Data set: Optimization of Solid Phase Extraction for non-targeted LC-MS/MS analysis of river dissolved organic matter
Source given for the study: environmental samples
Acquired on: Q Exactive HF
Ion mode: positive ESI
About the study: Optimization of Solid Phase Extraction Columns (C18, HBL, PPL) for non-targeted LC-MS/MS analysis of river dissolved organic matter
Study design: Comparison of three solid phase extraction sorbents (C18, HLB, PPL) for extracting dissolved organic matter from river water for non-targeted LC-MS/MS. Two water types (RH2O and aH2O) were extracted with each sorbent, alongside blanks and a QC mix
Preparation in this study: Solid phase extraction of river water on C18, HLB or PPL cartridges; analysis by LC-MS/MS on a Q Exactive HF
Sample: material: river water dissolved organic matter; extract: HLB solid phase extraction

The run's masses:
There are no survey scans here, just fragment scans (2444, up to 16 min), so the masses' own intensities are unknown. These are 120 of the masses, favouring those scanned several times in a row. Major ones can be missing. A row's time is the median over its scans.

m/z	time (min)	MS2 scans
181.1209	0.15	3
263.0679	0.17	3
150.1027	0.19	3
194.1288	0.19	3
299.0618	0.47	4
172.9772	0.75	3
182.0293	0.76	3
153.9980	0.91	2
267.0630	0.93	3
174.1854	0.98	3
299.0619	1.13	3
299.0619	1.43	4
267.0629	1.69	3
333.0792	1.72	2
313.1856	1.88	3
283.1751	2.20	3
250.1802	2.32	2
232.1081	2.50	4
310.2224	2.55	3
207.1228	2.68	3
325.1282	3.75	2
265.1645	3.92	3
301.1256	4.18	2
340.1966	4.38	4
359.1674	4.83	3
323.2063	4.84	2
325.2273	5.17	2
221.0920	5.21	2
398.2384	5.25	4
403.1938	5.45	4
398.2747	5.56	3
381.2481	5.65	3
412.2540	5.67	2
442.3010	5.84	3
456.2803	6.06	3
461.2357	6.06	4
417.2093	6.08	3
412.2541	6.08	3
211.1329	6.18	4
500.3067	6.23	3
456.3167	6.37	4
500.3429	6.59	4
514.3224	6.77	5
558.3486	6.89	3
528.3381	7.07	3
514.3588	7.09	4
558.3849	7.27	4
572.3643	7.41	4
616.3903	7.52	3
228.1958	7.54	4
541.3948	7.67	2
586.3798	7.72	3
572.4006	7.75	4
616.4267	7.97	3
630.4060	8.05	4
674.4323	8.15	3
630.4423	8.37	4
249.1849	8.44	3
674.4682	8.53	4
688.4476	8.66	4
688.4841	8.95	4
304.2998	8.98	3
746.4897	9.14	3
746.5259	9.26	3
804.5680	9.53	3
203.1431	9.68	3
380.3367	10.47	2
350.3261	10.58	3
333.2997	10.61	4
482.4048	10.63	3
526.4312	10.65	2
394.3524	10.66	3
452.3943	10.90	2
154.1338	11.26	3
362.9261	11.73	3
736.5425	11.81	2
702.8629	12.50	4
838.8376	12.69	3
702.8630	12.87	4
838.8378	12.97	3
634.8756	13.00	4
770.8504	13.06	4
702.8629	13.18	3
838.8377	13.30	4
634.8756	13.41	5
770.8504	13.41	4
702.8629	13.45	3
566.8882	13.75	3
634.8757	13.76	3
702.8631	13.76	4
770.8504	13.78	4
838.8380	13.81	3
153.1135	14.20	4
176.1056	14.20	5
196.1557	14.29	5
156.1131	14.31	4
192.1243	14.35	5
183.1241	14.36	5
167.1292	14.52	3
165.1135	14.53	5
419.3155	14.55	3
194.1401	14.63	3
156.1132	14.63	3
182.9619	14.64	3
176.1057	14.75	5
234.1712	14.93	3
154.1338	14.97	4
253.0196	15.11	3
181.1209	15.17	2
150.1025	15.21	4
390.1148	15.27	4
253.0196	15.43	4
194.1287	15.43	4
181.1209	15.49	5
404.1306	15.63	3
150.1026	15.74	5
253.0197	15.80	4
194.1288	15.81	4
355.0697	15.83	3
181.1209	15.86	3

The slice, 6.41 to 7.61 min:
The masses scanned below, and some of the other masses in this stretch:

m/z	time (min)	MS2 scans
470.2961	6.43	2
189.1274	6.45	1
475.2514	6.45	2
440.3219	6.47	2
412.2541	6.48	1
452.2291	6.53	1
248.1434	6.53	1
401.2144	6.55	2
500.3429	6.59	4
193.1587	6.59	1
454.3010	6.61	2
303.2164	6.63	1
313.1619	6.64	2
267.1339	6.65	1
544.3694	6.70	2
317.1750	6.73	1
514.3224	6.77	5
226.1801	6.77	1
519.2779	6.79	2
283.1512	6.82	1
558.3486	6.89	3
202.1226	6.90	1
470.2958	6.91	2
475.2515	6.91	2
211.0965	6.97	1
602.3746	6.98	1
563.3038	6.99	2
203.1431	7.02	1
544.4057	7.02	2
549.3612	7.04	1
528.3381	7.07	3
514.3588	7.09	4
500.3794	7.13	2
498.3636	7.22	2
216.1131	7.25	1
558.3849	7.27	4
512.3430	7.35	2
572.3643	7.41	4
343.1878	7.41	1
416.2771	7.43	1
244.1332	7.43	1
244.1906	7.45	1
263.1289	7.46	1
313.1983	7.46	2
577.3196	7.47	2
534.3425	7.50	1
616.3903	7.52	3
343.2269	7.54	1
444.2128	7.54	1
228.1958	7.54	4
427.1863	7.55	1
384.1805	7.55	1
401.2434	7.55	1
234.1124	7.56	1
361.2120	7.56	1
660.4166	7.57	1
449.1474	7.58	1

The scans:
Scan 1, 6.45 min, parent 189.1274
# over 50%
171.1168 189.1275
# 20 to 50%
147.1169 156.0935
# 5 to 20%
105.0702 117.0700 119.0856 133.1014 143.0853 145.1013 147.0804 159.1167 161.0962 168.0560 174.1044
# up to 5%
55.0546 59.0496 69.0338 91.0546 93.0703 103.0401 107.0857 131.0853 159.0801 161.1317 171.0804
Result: Composition C13H17O+; not identified further.
Peaks:
m/z 55.0546 C4H7+ (C9H10O lost)
m/z 59.0496 C3H7O+ (C10H10 lost)
m/z 69.0338 C4H5O+ (C9H12 lost)
m/z 91.0546 C7H7+ (C6H10O lost)
m/z 93.0703 C7H9+ (C6H8O lost)
m/z 105.0702 C8H9+ (C5H8O lost)
m/z 107.0857 C8H11+ (C5H6O lost)
m/z 117.0700 C9H9+ (C4H8O lost)
m/z 119.0856 C9H11+ (C4H6O lost)
m/z 131.0853 C10H11+ (C3H6O lost)
m/z 133.1014 C10H13+ (C3H4O lost)
m/z 143.0853 C11H11+ (C2H6O lost)
m/z 145.1013 C11H13+ (C2H4O lost)
m/z 147.0804 C10H11O+ (C3H6 lost)
m/z 147.1169 C11H15+ (C2H2O lost)
m/z 156.0935 C12H12+•
m/z 159.0801 C11H11O+ (C2H6 lost)
m/z 159.1167 C12H15+ (CH2O lost)
m/z 161.0962 C11H13O+ (C2H4 lost)
m/z 171.1168 C13H15+ (H2O lost)
m/z 174.1044 C12H14O+•
m/z 189.1275 C13H17O+ (precursor)

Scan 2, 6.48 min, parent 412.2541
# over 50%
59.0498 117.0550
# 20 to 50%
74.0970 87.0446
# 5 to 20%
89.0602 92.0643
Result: Best ion formula, uncertain: C18H38NO9+.
Peaks:
m/z 59.0498 C3H7O+
m/z 87.0446 C4H7O2+
m/z 89.0602 C4H9O2+
m/z 117.0550 C5H9O3+

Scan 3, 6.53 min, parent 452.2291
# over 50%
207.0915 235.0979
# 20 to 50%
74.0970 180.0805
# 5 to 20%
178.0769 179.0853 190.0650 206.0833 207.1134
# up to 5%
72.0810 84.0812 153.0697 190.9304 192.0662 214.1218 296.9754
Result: [M+H]+ of Valeryl-4-hydroxyvalsartan (C24H29N5O4); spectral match. CC(O)CCC(=O)N(Cc1ccc(-c2ccccc2-c2nn[nH]n2)cc1)C(C(=O)O)C(C)C.
Peaks:
m/z 72.0810 C4H10N+ valine immonium
m/z 84.0812 C5H10N+
m/z 153.0697 C12H9+
m/z 178.0769 C14H10+•
m/z 179.0853 C14H11+
m/z 180.0805 C13H10N+
m/z 190.0650 C14H8N+
m/z 206.0833 C14H10N2+•
m/z 207.0915 C14H11N2+
m/z 235.0979 C14H11N4+

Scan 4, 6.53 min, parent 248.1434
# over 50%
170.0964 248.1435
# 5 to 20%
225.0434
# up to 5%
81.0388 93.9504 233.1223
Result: Likely formula C18H17N ([M+H]+, ion C18H18N+).
Peaks:
m/z 170.0964 C12H12N+ (C6H6 lost)
m/z 248.1435 C18H18N+ (precursor)

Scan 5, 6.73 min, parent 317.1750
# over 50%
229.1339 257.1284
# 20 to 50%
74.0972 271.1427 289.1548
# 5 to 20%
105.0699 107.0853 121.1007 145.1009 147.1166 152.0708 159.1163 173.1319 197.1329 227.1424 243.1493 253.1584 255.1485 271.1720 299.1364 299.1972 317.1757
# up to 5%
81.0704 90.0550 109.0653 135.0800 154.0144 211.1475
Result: Composition C19H25O4+; not identified further. This scan alone may not settle the call. Much of the strong signal is not assigned to this ion.

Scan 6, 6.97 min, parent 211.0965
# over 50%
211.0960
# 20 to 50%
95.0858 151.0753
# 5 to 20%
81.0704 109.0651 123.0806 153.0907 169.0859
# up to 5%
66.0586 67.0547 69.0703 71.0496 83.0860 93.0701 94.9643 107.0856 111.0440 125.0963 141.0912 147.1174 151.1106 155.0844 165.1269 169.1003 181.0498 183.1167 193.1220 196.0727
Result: Likely formula C11H14O4 ([M+H]+, ion C11H15O4+).
Peaks:
m/z 67.0547 C5H7+ (C6H8O4 lost)
m/z 69.0703 C5H9+ (C6H6O4 lost)
m/z 71.0496 C4H7O+ (C7H8O3 lost)
m/z 81.0704 C6H9+ (C5H6O4 lost)
m/z 83.0860 C6H11+ (C5H4O4 lost)
m/z 95.0858 C7H11+ (C4H4O4 lost)
m/z 107.0856 C8H11+ (C3H4O4 lost)
m/z 109.0651 C7H9O+ (C4H6O3 lost)
m/z 111.0440 C6H7O2+ (C5H8O2 lost)
m/z 123.0806 C8H11O+ (C3H4O3 lost)
m/z 151.0753 C9H11O2+ (C2H4O2 lost)
m/z 153.0907 C9H13O2+ (C2H2O2 lost)
m/z 169.0859 C9H13O3+ (C2H2O lost)
m/z 181.0498 C9H9O4+ (C2H6 lost)
m/z 211.0960 C11H15O4+ (precursor)

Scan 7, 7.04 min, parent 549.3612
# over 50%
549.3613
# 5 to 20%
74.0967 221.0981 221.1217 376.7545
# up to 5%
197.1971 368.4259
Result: Best ion formula, uncertain: C26H54NaO10+. This ion alone may not settle the call.

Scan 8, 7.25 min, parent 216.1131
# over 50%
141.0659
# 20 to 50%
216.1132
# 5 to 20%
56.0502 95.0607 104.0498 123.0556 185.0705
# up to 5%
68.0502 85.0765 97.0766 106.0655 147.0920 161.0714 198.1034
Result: Likely formula C12H13N3O ([M+H]+, ion C12H14N3O+). Much of the strong signal is not assigned to this ion.

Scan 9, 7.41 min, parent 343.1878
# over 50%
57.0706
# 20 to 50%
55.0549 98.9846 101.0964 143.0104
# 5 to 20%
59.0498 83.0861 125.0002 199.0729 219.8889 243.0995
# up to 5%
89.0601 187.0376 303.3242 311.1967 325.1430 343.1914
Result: Likely formula C14H31O7P ([M+H]+, ion C14H32O7P+). Class: Organic phosphoric acids and derivatives.
Peaks:
m/z 55.0549 C4H7+
m/z 57.0706 C4H9+
m/z 59.0498 C3H7O+
m/z 83.0861 C6H11+
m/z 89.0601 C4H9O2+
m/z 98.9846 H4O4P+
m/z 101.0964 C6H13O+
m/z 125.0002 C2H6O4P+
m/z 143.0104 C2H8O5P+
m/z 199.0729 C6H16O5P+ (C8H16O2 lost)
m/z 243.0995 C8H20O6P+ (C6H12O lost)
m/z 343.1914 C14H32O7P+ (precursor)

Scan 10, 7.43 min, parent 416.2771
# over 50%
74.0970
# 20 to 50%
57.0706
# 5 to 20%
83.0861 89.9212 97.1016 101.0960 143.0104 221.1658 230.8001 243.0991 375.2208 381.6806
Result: Composition C18H43NO7P+; not identified further.
Peaks:
m/z 57.0706 C4H9+
m/z 83.0861 C6H11+
m/z 97.1016 C7H13+
m/z 101.0960 C6H13O+
m/z 143.0104 C2H8O5P+
m/z 243.0991 C8H20O6P+ (C10H23NO lost)

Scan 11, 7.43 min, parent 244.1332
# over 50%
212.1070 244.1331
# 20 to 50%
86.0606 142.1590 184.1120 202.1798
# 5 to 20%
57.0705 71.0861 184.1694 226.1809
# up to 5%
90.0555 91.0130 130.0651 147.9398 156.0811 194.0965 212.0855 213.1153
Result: Composition C15H18NO2+; not identified further.
Peaks:
m/z 57.0705 C4H9+ (C11H9NO2 lost)
m/z 71.0861 C5H11+ (C10H7NO2 lost)
m/z 86.0606 C4H8NO+ (C11H10O lost)
m/z 90.0555 C3H8NO2+ (C12H10 lost)
m/z 130.0651 C9H8N+ (C6H10O2 lost)
m/z 156.0811 C11H10N+ (C4H8O2 lost)
m/z 184.1120 C13H14N+ (C2H4O2 lost)
m/z 194.0965 C14H12N+
m/z 212.1070 C14H14NO+ (CH4O lost)
m/z 244.1331 C15H18NO2+ (precursor)

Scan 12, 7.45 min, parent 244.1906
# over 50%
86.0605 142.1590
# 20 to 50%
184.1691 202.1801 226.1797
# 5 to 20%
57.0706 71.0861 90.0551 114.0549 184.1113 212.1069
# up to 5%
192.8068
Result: Likely formula C13H25NO3 ([M+H]+, ion C13H26NO3+). Class: Carboxylic acids and derivatives.
Peaks:
m/z 57.0706 C4H9+ (C9H17NO3 lost)
m/z 71.0861 C5H11+ (C8H15NO3 lost)
m/z 86.0605 C4H8NO+ (C9H18O2 lost)
m/z 90.0551 C3H8NO2+ (C10H18O lost)
m/z 114.0549 C5H8NO2+ (C8H18O lost)
m/z 142.1590 C9H20N+ (C4H6O3 lost)
m/z 184.1691 C11H22NO+ (C2H4O2 lost)
m/z 202.1801 C11H24NO2+ (C2H2O lost)
m/z 226.1797 C13H24NO2+ (H2O lost)

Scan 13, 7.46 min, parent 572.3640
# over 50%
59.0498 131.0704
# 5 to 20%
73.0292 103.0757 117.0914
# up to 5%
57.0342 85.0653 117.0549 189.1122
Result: Likely formula C26H50O12 ([M+NH4]+, ion C26H54NO12+).
Peaks:
m/z 59.0498 C3H7O+
m/z 73.0292 C3H5O2+
m/z 103.0757 C5H11O2+
m/z 117.0549 C5H9O3+
m/z 117.0914 C6H13O2+
m/z 131.0704 C6H11O3+

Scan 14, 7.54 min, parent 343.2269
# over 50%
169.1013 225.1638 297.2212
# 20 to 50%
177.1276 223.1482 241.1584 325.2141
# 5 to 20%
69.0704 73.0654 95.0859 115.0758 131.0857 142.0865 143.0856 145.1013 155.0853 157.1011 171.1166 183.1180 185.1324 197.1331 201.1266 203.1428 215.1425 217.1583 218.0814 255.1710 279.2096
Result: Composition C22H31O3+; not identified further.
Peaks:
m/z 69.0704 C5H9+
m/z 73.0654 C4H9O+
m/z 95.0859 C7H11+
m/z 115.0758 C6H11O2+
m/z 131.0857 C10H11+
m/z 143.0856 C11H11+
m/z 145.1013 C11H13+ (C11H18O3 lost)
m/z 155.0853 C12H11+ (C10H20O3 lost)
m/z 157.1011 C12H13+ (C10H18O3 lost)
m/z 169.1013 C13H13+ (C9H18O3 lost)
m/z 171.1166 C13H15+ (C9H16O3 lost)
m/z 177.1276 C12H17O+ (C10H14O2 lost)
m/z 183.1180 C14H15+ (C8H16O3 lost)
m/z 185.1324 C14H17+ (C8H14O3 lost)
m/z 197.1331 C15H17+ (C7H14O3 lost)
m/z 203.1428 C14H19O+ (C8H12O2 lost)
m/z 215.1425 C15H19O+ (C7H12O2 lost)
m/z 217.1583 C15H21O+ (C7H10O2 lost)
m/z 223.1482 C17H19+ (C5H12O3 lost)
m/z 225.1638 C17H21+ (C5H10O3 lost)
m/z 241.1584 C17H21O+ (C5H10O2 lost)
m/z 297.2212 C21H29O+ (CH2O2 lost)

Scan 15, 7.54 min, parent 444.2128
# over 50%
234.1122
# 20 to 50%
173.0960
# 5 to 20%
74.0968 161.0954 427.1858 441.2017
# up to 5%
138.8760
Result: Composition C23H30N3O6+; not identified further. Class: Benzene and substituted derivatives.
Peaks:
m/z 74.0968 C4H12N+
m/z 173.0960 C12H13O+
m/z 234.1122 C13H16NO3+
m/z 427.1858 C23H27N2O6+ (NH3 lost)

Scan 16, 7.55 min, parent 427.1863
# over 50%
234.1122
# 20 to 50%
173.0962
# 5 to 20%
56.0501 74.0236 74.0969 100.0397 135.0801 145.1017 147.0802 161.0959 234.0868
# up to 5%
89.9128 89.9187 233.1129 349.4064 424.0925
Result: Composition C23H27N2O6+; not identified further.
Peaks:
m/z 56.0501 C3H6N+
m/z 74.0236 C2H4NO2+
m/z 74.0969 C4H12N+
m/z 100.0397 C4H6NO2+
m/z 135.0801 C9H11O+
m/z 145.1017 C11H13+
m/z 147.0802 C10H11O+
m/z 161.0959 C11H13O+
m/z 173.0962 C12H13O+
m/z 234.1122 C13H16NO3+ (C10H11NO3 lost)

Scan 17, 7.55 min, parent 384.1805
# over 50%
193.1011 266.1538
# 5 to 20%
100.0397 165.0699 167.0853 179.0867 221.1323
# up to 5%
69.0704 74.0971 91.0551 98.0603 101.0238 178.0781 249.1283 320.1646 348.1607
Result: C22H25NO5, seen as [M+H]+. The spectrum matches Sacubitrilat, CC(CC(Cc1ccc(-c2ccccc2)cc1)NC(=O)CCC(=O)O)C(=O)O (MSI level 2).
Peaks:
m/z 69.0704 C5H9+
m/z 98.0603 C5H8NO+
m/z 100.0397 C4H6NO2+
m/z 101.0238 C4H5O3+
m/z 165.0699 C13H9+
m/z 167.0853 C13H11+
m/z 179.0867 C14H11+
m/z 193.1011 C15H13+ (C7H13NO5 lost)
m/z 221.1323 C17H17+ (C5H9NO5 lost)
m/z 249.1283 C18H17O+ (C4H9NO4 lost)
m/z 266.1538 C18H20NO+ (C4H6O4 lost)
m/z 320.1646 C21H22NO2+ (CH2O2 + H2O lost)

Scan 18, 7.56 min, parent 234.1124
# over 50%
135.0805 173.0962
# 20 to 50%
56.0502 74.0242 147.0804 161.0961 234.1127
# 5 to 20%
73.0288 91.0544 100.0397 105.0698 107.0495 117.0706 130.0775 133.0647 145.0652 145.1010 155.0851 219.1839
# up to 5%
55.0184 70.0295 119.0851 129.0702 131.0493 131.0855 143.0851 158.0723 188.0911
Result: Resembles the [M+H]+ spectrum of Metaxalone (Cc1cc(C)cc(OCC2CNC(=O)O2)c1, m/z 222.1125); the precursor differs by +C. So [M+H]+ of C13H15NO3. Treat the relationship as a lead only.
Peaks:
m/z 55.0184 C3H3O+ (C10H13NO2 lost)
m/z 56.0502 C3H6N+ (C10H10O3 lost)
m/z 74.0242 C2H4NO2+ (C11H12O lost)
m/z 91.0544 C7H7+ (C6H9NO3 lost)
m/z 100.0397 C4H6NO2+ (C9H10O lost)
m/z 105.0698 C8H9+ (C5H7NO3 lost)
m/z 107.0495 C7H7O+ (C6H9NO2 lost)
m/z 117.0706 C9H9+ (C4H7NO3 lost)
m/z 119.0851 C9H11+ (C4H5NO3 lost)
m/z 129.0702 C10H9+ (C3H7NO3 lost)
m/z 131.0493 C9H7O+ (C4H9NO2 lost)
m/z 131.0855 C10H11+ (C3H5NO3 lost)
m/z 135.0805 C9H11O+ (C4H5NO2 lost)
m/z 143.0851 C11H11+ (C2H5NO3 lost)
m/z 145.0652 C10H9O+ (C3H7NO2 lost)
m/z 145.1010 C11H13+ (C2H3NO3 lost)
m/z 147.0804 C10H11O+ (C3H5NO2 lost)
m/z 155.0851 C12H11+ (CH5NO3 lost)
m/z 161.0961 C11H13O+ (C2H3NO2 lost)
m/z 173.0962 C12H13O+ (CH3NO2 lost)
m/z 234.1127 C13H16NO3+ (precursor)

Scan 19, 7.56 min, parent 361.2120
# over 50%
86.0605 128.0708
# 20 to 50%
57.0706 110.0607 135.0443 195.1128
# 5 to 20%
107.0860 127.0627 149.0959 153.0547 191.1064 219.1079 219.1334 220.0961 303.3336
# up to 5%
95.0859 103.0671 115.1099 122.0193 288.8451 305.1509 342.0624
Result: Composition C20H29N2O4+; not identified further.
Peaks:
m/z 57.0706 C4H9+
m/z 86.0605 C4H8NO+
m/z 95.0859 C7H11+
m/z 107.0860 C8H11+
m/z 110.0607 C6H8NO+
m/z 128.0708 C6H10NO2+
m/z 135.0443 C8H7O2+
m/z 149.0959 C10H13O+
m/z 153.0547 C8H9O3+
m/z 191.1064 C12H15O2+ (C8H14N2O2 lost)
m/z 195.1128 C10H15N2O2+ (C10H14O2 lost)
m/z 219.1334 C9H19N2O4+ (C11H10 lost)
m/z 220.0961 C12H14NO3+ (C8H15NO lost)
m/z 305.1509 C16H21N2O4+ (C4H8 lost)

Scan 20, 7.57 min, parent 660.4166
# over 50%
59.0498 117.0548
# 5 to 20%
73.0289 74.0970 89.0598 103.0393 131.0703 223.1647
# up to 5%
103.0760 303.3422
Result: Likely formula C30H58O14 ([M+NH4]+, ion C30H62NO14+). Class: Carboxylic acids and derivatives.
Ranked candidates for C30H58O14 [M+NH4]+:
CCOC(=O)CCOCCOCCOCCOCCOCCOCCOCCOCCOCCOCCC(=O)OC(C)(C)C 0.28
CCOC(=O)CCOCCOCCOCCOCCOCCOCCOCCOCCOCCOCCOC1CCCCO1 0.06
CC(C)(C)OC(=O)COCCOCCOCCOCCOCCOCCOCCOCCOCCOCC(=O)OC(C)(C)C 0.05
other 0.61
Peaks:
m/z 59.0498 C3H7O+
m/z 73.0289 C3H5O2+
m/z 89.0598 C4H9O2+
m/z 103.0393 C4H7O3+
m/z 103.0760 C5H11O2+
m/z 117.0548 C5H9O3+
m/z 131.0703 C6H11O3+

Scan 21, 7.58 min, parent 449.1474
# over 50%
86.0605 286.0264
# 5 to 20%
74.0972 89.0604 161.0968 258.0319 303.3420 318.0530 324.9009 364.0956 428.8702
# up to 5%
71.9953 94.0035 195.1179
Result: Likely formula C22H25ClN2O6 ([M+H]+, ion C22H26ClN2O6+).
Ranked candidates for C22H25ClN2O6 [M+H]+:
CCOC(=O)c1c(COCCNC(C)=O)nc(C)c(C(=O)OC)c1-c1ccccc1Cl (in silico) 0.20
other 0.80
Peaks:
m/z 74.0972 C4H12N+
m/z 86.0605 C4H8NO+
m/z 161.0968 C11H13O+
m/z 195.1179 C15H15+
m/z 258.0319 C14H9ClNO2+ (C8H17NO4 lost)
m/z 286.0264 C15H9ClNO3+ (C7H17NO3 lost)
m/z 318.0530 C16H13ClNO4+ (C6H13NO2 lost)
m/z 364.0956 C18H19ClNO5+ (C4H7NO lost)

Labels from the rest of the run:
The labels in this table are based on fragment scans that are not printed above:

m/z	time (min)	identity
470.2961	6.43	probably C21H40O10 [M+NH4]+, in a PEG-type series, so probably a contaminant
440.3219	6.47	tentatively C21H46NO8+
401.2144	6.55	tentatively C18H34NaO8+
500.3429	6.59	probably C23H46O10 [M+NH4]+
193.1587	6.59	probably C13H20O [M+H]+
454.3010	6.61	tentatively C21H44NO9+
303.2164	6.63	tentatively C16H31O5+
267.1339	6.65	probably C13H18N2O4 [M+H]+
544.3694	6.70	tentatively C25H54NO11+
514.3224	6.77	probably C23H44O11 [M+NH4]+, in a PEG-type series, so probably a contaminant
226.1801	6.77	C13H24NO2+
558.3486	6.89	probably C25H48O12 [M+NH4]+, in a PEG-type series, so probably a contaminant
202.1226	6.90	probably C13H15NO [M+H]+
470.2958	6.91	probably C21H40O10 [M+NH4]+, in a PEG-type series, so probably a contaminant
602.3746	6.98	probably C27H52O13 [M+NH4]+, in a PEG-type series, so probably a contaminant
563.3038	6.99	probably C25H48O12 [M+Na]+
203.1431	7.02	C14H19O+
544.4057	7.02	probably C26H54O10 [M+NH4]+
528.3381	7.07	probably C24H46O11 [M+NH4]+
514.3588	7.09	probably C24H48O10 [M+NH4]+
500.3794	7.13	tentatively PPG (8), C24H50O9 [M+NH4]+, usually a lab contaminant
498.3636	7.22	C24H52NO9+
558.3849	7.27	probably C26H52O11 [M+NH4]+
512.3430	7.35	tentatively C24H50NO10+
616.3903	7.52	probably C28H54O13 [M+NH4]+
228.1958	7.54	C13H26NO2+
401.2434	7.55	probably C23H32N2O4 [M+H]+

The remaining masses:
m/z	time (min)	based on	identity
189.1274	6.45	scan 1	C13H17O+
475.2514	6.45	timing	probably [M+Na]+ of the molecule that gives 470.2961 (C21H40O10), in a PEG-type series, so probably a contaminant
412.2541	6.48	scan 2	tentatively C18H38NO9+
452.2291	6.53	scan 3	putatively Valeryl-4-hydroxyvalsartan, C24H29N5O4 [M+H]+
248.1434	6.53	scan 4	probably C18H17N [M+H]+
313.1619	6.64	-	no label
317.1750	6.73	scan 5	probably C19H25O4+ (the spectrum may be mixed)
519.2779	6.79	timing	probably [M+Na]+ of the molecule that gives 514.3224 (C23H44O11), in a PEG-type series, so probably a contaminant
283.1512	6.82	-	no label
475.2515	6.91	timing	probably [M+Na]+ of the molecule that gives 470.2958 (C21H40O10), in a PEG-type series, so probably a contaminant
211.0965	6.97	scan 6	probably C11H14O4 [M+H]+
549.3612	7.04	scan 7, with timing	probably [M+Na]+ of the molecule that gives 544.4057 (C26H54O10)
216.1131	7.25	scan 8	probably C12H13N3O [M+H]+ (the spectrum may be mixed)
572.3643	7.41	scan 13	probably C26H50O12 [M+NH4]+
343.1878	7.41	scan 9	probably C14H31O7P [M+H]+
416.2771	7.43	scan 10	C18H43NO7P+
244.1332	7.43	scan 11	C15H18NO2+
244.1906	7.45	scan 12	probably C13H25NO3 [M+H]+
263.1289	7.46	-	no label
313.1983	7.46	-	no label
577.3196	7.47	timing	probably [M+Na]+ of the molecule that gives 572.3643 (C26H50O12)
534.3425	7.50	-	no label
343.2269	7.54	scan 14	C22H31O3+
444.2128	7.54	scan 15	C23H30N3O6+
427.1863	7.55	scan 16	C23H27N2O6+
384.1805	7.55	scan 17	putatively Sacubitrilat, C22H25NO5 [M+H]+
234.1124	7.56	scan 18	probably C13H15NO3 [M+H]+
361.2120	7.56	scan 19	C20H29N2O4+
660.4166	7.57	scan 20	probably C30H58O14 [M+NH4]+
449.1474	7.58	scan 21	probably C22H25ClN2O6 [M+H]+

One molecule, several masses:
- At 6.43 min, 2 masses probably come from one molecule, C21H40O10, in a PEG-type series, so probably a contaminant: 470.2961 [M+NH4]+ and 475.2514 [M+Na]+.
- At 6.77 min, 2 masses probably come from one molecule, C23H44O11, in a PEG-type series, so probably a contaminant: 514.3224 [M+NH4]+ and 519.2779 [M+Na]+.
- At 6.91 min, 2 masses probably come from one molecule, C21H40O10, in a PEG-type series, so probably a contaminant: 470.2958 [M+NH4]+ and 475.2515 [M+Na]+.
- At 7.02 min, 2 masses probably come from one molecule, C26H54O10: 544.4057 [M+NH4]+ and 549.3612 [M+Na]+.
- At 7.41 min, 2 masses probably come from one molecule, C26H50O12: 572.3643 [M+NH4]+ and 577.3196 [M+Na]+.